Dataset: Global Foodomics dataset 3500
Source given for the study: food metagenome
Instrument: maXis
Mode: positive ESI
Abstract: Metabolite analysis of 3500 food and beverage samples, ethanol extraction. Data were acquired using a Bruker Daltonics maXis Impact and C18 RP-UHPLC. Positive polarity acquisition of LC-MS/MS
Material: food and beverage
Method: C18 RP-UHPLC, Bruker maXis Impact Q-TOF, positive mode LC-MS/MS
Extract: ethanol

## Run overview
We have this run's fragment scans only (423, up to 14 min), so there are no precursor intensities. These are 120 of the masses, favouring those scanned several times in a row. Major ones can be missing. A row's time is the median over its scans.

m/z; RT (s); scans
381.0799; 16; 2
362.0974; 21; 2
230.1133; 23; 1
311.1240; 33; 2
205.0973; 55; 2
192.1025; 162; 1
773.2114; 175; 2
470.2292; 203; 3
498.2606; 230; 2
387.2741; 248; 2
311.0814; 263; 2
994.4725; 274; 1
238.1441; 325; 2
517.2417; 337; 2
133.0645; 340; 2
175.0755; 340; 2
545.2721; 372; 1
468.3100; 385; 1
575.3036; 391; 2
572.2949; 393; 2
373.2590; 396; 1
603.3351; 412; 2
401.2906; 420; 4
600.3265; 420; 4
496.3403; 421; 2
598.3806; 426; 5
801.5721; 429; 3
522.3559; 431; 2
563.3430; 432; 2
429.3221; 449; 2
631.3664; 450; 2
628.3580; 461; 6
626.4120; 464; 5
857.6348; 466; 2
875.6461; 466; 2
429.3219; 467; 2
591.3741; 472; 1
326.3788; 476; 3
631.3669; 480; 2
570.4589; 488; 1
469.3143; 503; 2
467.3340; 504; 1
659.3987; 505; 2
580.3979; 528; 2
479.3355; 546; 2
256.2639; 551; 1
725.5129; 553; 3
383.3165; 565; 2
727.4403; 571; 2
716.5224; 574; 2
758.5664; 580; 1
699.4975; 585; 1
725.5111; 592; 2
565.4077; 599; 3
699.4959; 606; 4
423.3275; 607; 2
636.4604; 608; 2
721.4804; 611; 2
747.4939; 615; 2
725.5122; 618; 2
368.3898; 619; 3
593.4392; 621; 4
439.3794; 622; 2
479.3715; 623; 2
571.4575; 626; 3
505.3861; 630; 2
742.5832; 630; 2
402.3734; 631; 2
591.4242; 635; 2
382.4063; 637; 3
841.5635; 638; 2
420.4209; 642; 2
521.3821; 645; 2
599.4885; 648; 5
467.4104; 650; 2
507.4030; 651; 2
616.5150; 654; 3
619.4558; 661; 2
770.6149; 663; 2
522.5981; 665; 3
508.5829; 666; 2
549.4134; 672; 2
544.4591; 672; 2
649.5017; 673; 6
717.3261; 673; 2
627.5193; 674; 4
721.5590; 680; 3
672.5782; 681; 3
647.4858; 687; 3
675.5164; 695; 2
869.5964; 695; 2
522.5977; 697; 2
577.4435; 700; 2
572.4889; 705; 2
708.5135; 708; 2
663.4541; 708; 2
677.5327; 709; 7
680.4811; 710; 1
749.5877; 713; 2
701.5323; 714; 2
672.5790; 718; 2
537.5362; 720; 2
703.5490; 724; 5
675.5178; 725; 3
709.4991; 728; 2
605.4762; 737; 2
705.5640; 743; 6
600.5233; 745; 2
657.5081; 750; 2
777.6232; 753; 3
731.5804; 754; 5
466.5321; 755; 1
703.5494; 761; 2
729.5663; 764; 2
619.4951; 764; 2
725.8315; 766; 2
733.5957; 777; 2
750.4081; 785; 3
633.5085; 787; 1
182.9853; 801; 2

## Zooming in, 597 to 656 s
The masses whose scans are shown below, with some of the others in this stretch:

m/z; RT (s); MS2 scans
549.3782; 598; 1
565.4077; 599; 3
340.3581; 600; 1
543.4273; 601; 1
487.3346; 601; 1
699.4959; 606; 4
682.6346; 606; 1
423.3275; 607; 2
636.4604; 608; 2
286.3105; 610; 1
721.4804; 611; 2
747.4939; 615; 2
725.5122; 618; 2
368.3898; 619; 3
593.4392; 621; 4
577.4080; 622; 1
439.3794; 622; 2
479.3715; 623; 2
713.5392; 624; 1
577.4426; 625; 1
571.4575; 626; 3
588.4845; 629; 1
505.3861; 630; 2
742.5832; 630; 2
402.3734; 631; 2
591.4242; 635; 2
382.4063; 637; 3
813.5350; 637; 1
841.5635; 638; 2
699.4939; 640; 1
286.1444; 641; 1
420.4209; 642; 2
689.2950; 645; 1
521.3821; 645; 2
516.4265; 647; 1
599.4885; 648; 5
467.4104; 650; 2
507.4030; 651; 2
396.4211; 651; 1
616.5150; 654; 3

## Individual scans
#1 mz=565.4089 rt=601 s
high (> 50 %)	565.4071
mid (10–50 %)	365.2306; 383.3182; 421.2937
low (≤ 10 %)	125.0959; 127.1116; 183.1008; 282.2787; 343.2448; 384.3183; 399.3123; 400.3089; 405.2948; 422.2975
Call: Low-mass fragments fit 127.1116 C8H15O+, 125.0959 C8H13O+. Formula: undetermined. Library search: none.

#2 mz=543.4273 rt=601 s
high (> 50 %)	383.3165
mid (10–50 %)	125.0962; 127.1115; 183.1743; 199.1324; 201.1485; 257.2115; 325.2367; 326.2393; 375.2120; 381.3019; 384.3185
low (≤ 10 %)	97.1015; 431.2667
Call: Best ion formula, uncertain: C31H59O7+.
Peaks: 97.1015 C7H13+; 125.0962 C8H13O+; 127.1115 C8H15O+; 183.1743 C12H23O+; 199.1324 C11H19O3+; 201.1485 C11H21O3+; 257.2115 C15H29O3+; 325.2367 C19H33O4+; 383.3165 C23H43O4+

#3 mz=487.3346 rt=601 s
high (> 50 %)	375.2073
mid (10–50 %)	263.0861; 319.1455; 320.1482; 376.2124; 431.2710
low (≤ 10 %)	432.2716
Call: C30H48O3P+; most likely C30H47O3P as [M+H]+. No structure assigned. Likely class: Benzene and substituted derivatives.
Peaks: 319.1455 C18H24O3P+; 375.2073 C22H32O3P+; 431.2710 C26H40O3P+ (loss of C4H8)
Possible structures for C30H47O3P [M+H]+ (probability): CCP(=O)(Oc1ccc(C(C)(C)C)cc1C(C)(C)C)Oc1ccc(C(C)(C)C)cc1C(C)(C)C (in silico) (8%); bis(2,4-ditert-butyl-6-methylphenyl) hydrogen phosphite, Cc1cc(C(C)(C)C)cc(C(C)(C)C)c1OP(O)Oc1c(C)cc(C(C)(C)C)cc1C(C)(C)C (6%); bis(2,4-ditert-butylphenyl) ethyl phosphite, CCOP(Oc1ccc(C(C)(C)C)cc1C(C)(C)C)Oc1ccc(C(C)(C)C)cc1C(C)(C)C (4%); bis(2,6-ditert-butyl-4-methylphenyl) hydrogen phosphite, Cc1cc(C(C)(C)C)c(OP(O)Oc2c(C(C)(C)C)cc(C)cc2C(C)(C)C)c(C(C)(C)C)c1 (4%); none of these (78%)

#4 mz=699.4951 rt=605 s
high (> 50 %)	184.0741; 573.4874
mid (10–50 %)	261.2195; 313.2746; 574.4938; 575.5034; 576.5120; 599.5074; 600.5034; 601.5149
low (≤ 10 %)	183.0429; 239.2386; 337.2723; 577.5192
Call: Losses from the precursor: H3PO4 to 601.5149. Formula: undetermined. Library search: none.

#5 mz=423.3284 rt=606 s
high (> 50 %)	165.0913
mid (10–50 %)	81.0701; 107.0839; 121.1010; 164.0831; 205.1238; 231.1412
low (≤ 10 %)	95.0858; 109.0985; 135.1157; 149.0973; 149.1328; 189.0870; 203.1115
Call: Low-mass fragments fit 165.0913 C10H13O2+, 149.1328 C11H17+, 121.1010 C9H13+, 95.0858 C7H11+, 81.0701 C6H9+. Formula: undetermined. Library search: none.

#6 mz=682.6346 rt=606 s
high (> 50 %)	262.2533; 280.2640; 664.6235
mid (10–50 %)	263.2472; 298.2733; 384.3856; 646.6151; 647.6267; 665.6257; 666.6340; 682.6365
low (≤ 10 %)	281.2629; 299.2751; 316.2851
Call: C42H84NO5+; most likely C42H83NO5 as [M+H]+. No structure assigned.
Peaks: 262.2533 C18H32N+; 280.2640 C18H34NO+; 298.2733 C18H36NO2+; 316.2851 C18H38NO3+; 664.6235 C42H82NO4+ (loss of H2O); 682.6365 precursor

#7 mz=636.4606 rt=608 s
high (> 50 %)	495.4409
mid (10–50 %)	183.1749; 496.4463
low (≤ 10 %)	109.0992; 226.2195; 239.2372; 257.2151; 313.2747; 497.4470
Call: PE 28:0, C33H66NO8P, [M+H]+; phosphatidylethanolamine by its class-specific fragments.
Peaks: 183.1749 C12H23O+; 239.2372 C16H31O+; 495.4409 C31H59O4+

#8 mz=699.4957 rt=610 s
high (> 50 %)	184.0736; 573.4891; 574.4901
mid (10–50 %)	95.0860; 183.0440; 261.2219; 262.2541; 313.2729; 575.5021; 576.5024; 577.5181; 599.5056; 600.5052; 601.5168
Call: Losses from the precursor: H3PO4 to 601.5168. Low-mass fragments fit 95.0860 C7H11+. Formula: undetermined. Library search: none.

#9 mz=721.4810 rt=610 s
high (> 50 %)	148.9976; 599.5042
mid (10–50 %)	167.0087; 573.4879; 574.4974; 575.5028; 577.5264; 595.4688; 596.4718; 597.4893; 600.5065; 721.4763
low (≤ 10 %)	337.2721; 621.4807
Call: Composition C39H71NaO8P+; not identified further.

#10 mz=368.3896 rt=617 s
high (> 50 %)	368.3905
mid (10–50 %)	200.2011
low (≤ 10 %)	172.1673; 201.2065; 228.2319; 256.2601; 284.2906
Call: Formula candidates: C24H50NO+ 0.66. Top candidate: [M+H]+ of C24H49NO. Under C24H50NO+: fragments: 228.2319 C14H30NO+, 200.2011 C12H26NO+. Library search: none.

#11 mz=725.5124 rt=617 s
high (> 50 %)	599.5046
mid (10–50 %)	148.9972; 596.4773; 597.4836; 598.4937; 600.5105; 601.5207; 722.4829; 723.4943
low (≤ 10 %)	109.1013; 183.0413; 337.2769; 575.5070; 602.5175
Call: C41H74O8P+; most likely C41H73O8P as [M+H]+. No structure assigned.
Peaks: 109.1013 C8H13+; 183.0413 C5H12O5P+; 598.4937 C39H66O4+•; 599.5046 C39H67O4+

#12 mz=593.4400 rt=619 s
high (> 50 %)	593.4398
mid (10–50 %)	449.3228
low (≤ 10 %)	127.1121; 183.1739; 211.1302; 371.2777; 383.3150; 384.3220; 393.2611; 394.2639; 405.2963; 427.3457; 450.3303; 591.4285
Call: Best ion formula, uncertain: C33H62NaO7+.
Peaks: 127.1121 C8H15O+; 183.1739 C12H23O+; 211.1302 C10H20NaO3+; 383.3150 C23H43O4+; 393.2611 C21H38NaO5+; 405.2963 C23H42NaO4+; 449.3228 C25H46NaO5+; 593.4398 precursor

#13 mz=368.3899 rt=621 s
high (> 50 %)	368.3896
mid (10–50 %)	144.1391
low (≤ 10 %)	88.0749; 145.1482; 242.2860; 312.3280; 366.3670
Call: Composition C24H50NO+; not identified further. This scan alone may not settle the call.

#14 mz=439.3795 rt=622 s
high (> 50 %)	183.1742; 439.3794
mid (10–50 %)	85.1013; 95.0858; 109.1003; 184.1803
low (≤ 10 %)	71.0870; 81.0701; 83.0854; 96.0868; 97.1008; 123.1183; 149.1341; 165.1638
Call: Composition C27H51O4+; not identified further.
Peaks: 81.0701 C6H9+; 83.0854 C6H11+; 85.1013 C6H13+; 95.0858 C7H11+; 97.1008 C7H13+; 109.1003 C8H13+; 165.1638 C12H21+; 183.1742 C12H23O+; 439.3794 precursor

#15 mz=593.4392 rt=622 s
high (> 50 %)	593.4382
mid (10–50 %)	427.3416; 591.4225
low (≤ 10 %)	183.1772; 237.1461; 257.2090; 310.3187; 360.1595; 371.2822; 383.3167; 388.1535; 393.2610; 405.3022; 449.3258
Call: Composition C33H62NaO7+; not identified further. This scan alone may not settle the call.

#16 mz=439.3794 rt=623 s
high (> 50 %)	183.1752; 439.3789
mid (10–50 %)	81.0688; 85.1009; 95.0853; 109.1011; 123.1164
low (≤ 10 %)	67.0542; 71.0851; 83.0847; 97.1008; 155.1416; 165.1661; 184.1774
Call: Composition C27H51O4+; not identified further. Likely class: Glycerolipids.
Peaks: 67.0542 C5H7+; 71.0851 C5H11+; 81.0688 C6H9+; 83.0847 C6H11+; 85.1009 C6H13+; 95.0853 C7H11+; 97.1008 C7H13+; 109.1011 C8H13+; 123.1164 C9H15+; 439.3789 precursor

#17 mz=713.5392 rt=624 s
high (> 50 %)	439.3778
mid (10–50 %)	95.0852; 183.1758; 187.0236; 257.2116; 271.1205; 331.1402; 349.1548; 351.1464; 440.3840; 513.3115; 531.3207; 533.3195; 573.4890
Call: Low-mass fragments fit 95.0852 C7H11+. Formula: undetermined. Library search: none.

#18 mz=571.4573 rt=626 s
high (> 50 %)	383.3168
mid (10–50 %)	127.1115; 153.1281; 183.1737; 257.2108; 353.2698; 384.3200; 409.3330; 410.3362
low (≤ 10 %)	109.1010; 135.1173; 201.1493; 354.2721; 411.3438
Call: Composition C33H63O7+; not identified further.

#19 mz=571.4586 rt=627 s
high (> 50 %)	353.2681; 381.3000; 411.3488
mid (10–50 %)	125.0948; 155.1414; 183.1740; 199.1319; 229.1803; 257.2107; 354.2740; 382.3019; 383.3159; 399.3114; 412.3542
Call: Composition C33H63O7+; not identified further. This scan alone may not settle the call.
Peaks: 183.1740 C12H23O+; 199.1319 C11H19O3+; 229.1803 C13H25O3+; 257.2107 C15H29O3+; 353.2681 C21H37O4+; 381.3000 C23H41O4+; 383.3159 C23H43O4+; 399.3114 C23H43O5+

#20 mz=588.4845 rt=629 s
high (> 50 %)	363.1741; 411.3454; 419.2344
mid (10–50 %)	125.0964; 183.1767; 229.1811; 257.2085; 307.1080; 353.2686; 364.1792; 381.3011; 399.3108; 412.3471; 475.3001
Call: Best ion formula, uncertain: C33H66NO7+. Much of the strong signal is not assigned to this ion.

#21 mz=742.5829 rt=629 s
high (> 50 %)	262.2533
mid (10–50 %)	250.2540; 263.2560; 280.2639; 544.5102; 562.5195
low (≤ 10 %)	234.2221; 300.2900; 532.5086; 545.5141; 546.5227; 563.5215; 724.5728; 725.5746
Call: C42H80NO9+; most likely C42H79NO9 as [M+H]+. No structure assigned.
Peaks: 234.2221 C16H28N+; 262.2533 C18H32N+; 280.2639 C18H34NO+; 300.2900 C18H38NO2+; 532.5086 C35H66NO2+; 544.5102 C36H66NO2+; 546.5227 C36H68NO2+; 562.5195 C36H68NO3+; 724.5728 C42H78NO8+ (loss of H2O)

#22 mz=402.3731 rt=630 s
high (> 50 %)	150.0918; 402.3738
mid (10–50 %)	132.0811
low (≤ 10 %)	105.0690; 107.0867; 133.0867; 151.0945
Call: C27H48NO+; most likely C27H47NO as [M+H]+. No structure assigned.
Peaks: 105.0690 C8H9+; 132.0811 C9H10N+; 150.0918 C9H12NO+; 402.3738 precursor
Possible structures for C27H47NO [M+H]+ (probability): N-octadecyl-3-phenylpropanamide, CCCCCCCCCCCCCCCCCCNC(=O)CCc1ccccc1 (18%); CCCCCCCCCCCCCCCCCCNC(=O)c1ccc(CC)cc1 (in silico) (11%); none of these (71%)

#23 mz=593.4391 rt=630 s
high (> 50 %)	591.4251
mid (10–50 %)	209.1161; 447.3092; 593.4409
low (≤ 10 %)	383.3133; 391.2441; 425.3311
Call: Composition C33H62NaO7+; not identified further. This scan alone may not settle the call.

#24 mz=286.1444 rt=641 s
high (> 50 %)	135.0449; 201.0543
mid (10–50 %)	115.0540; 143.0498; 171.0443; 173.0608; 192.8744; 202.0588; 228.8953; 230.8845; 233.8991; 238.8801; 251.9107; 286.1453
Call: Composition C17H20NO3+; not identified further. This scan alone may not settle the call.

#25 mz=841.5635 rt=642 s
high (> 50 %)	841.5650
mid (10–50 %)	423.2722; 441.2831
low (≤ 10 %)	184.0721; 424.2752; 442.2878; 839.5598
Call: Best ion formula, uncertain: C44H82NaO13+.
Possible structures for C44H82O13 [M+Na]+ (probability): CCCCCCCCCCCCCCCC(=O)OCC1OC(OC2(COC(=O)CCCCCCCCCCCCCCC)OC(CO)C(O)C2O)C(O)C(O)C1O (7%); CCCCCCCC(CCCCCCC)C(=O)OCC1OC(OC2OC(COC(=O)C(CCCCCCC)CCCCCCC)C(O)C(O)C2O)C(O)C(O)C1O (6%); CCCCCCCCCCCCCCCC(=O)OCC1OC(OC2(CO)OC(CO)C(O)C2OC(=O)CCCCCCCCCCCCCCC)C(O)C(O)C1O (3%); none of these (84%)

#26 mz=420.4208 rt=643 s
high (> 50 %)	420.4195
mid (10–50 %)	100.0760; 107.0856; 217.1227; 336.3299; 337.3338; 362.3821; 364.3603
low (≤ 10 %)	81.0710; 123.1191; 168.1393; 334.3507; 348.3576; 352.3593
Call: Low-mass fragments fit 107.0856 C8H11+, 100.0760 C5H10NO+. Formula: undetermined. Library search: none.

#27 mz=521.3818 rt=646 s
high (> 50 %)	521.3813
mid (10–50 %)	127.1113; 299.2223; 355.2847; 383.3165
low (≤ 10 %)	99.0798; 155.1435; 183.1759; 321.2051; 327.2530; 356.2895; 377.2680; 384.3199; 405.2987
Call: C29H54NaO6+; most likely C29H54O6 as [M+Na]+. No structure assigned.
Peaks: 99.0798 C6H11O+; 127.1113 C8H15O+; 155.1435 C10H19O+; 299.2223 C17H31O4+; 327.2530 C19H35O4+; 355.2847 C21H39O4+; 383.3165 C23H43O4+; 521.3813 precursor

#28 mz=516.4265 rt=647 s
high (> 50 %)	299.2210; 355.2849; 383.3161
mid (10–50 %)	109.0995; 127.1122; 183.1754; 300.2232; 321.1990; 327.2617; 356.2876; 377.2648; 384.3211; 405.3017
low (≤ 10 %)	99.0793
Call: Elutes with scan 27, and together they fit one molecule, C29H54O6, as [M+Na]+ there and [M+NH4]+ here. The ion is then C29H58NO6+.
Peaks: 99.0793 C6H11O+; 127.1122 C8H15O+; 299.2210 C17H31O4+; 355.2849 C21H39O4+; 383.3161 C23H43O4+

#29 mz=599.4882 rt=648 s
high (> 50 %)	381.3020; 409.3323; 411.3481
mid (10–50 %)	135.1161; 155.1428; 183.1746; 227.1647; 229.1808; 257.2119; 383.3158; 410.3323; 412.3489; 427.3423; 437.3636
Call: Best ion formula, uncertain: C35H67O7+. This scan alone may not settle the call.

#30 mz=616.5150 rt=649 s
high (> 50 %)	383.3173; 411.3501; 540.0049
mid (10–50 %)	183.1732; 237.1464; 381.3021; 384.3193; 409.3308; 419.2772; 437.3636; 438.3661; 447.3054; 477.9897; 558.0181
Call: Composition C35H70NO7+; not identified further. This scan alone may not settle the call. Much of the strong signal is not assigned to this ion.

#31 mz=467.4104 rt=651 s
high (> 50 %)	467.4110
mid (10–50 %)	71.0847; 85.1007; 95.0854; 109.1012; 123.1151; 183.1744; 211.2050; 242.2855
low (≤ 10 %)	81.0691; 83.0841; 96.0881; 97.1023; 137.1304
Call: Formula candidates: C29H55O4+ 0.82. Top candidate: [M+H]+ of C29H54O4. Under C29H55O4+: peaks explained: 211.2050 C14H27O+, 183.1744 C12H23O+, 109.1012 C8H13+, 95.0854 C7H11+, 85.1007 C6H13+, 81.0691 C6H9+, 71.0847 C5H11+. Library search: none.

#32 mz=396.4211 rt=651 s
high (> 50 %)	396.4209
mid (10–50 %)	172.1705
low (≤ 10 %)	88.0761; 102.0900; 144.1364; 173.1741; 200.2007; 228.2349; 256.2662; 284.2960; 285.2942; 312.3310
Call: Composition C26H54NO+; not identified further. This scan alone may not settle the call.

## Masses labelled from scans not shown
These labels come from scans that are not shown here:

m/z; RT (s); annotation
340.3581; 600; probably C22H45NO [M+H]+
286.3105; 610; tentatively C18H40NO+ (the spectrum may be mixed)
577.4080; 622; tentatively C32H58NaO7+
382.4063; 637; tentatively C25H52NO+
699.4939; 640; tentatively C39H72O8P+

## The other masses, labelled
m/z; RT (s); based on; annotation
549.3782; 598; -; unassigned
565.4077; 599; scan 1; unassigned
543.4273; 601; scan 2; tentatively C31H59O7+
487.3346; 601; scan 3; probably C30H47O3P [M+H]+
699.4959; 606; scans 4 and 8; unassigned
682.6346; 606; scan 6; probably C42H83NO5 [M+H]+
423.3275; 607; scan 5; unassigned
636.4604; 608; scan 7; PE 28:0, C33H66NO8P [M+H]+
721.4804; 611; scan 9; probably C39H71NaO8P+
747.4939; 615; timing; probably [M+Na]+ of the molecule that gives 725.5122 (C41H73O8P)
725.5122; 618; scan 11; probably C41H73O8P [M+H]+
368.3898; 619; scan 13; probably C24H50NO+
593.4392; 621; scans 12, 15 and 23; tentatively C33H62NaO7+
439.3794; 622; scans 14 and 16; C27H51O4+
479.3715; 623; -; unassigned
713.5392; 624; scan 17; unassigned
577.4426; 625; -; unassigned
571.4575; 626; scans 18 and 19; probably C33H63O7+
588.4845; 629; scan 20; tentatively C33H66NO7+ (the spectrum may be mixed)
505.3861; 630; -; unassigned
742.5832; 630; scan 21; probably C42H79NO9 [M+H]+
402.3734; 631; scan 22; probably C27H47NO [M+H]+
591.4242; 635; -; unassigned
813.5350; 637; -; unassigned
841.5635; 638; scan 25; tentatively C44H82NaO13+
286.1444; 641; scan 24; probably C17H20NO3+
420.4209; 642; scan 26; unassigned
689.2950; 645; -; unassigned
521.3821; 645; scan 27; probably C29H54O6 [M+Na]+
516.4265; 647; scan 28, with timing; probably [M+NH4]+ of the molecule that gives 521.3821 (C29H54O6)
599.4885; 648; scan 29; tentatively C35H67O7+
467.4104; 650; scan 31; unassigned
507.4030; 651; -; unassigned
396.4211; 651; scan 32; probably C26H54NO+
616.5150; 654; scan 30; probably C35H70NO7+ (the spectrum may be mixed)

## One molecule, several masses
- At 618 s, 2 masses probably come from one molecule, C41H73O8P: 725.5122 [M+H]+ and 747.4939 [M+Na]+.
- At 645 s, 2 masses probably come from one molecule, C29H54O6: 521.3821 [M+Na]+ and 516.4265 [M+NH4]+.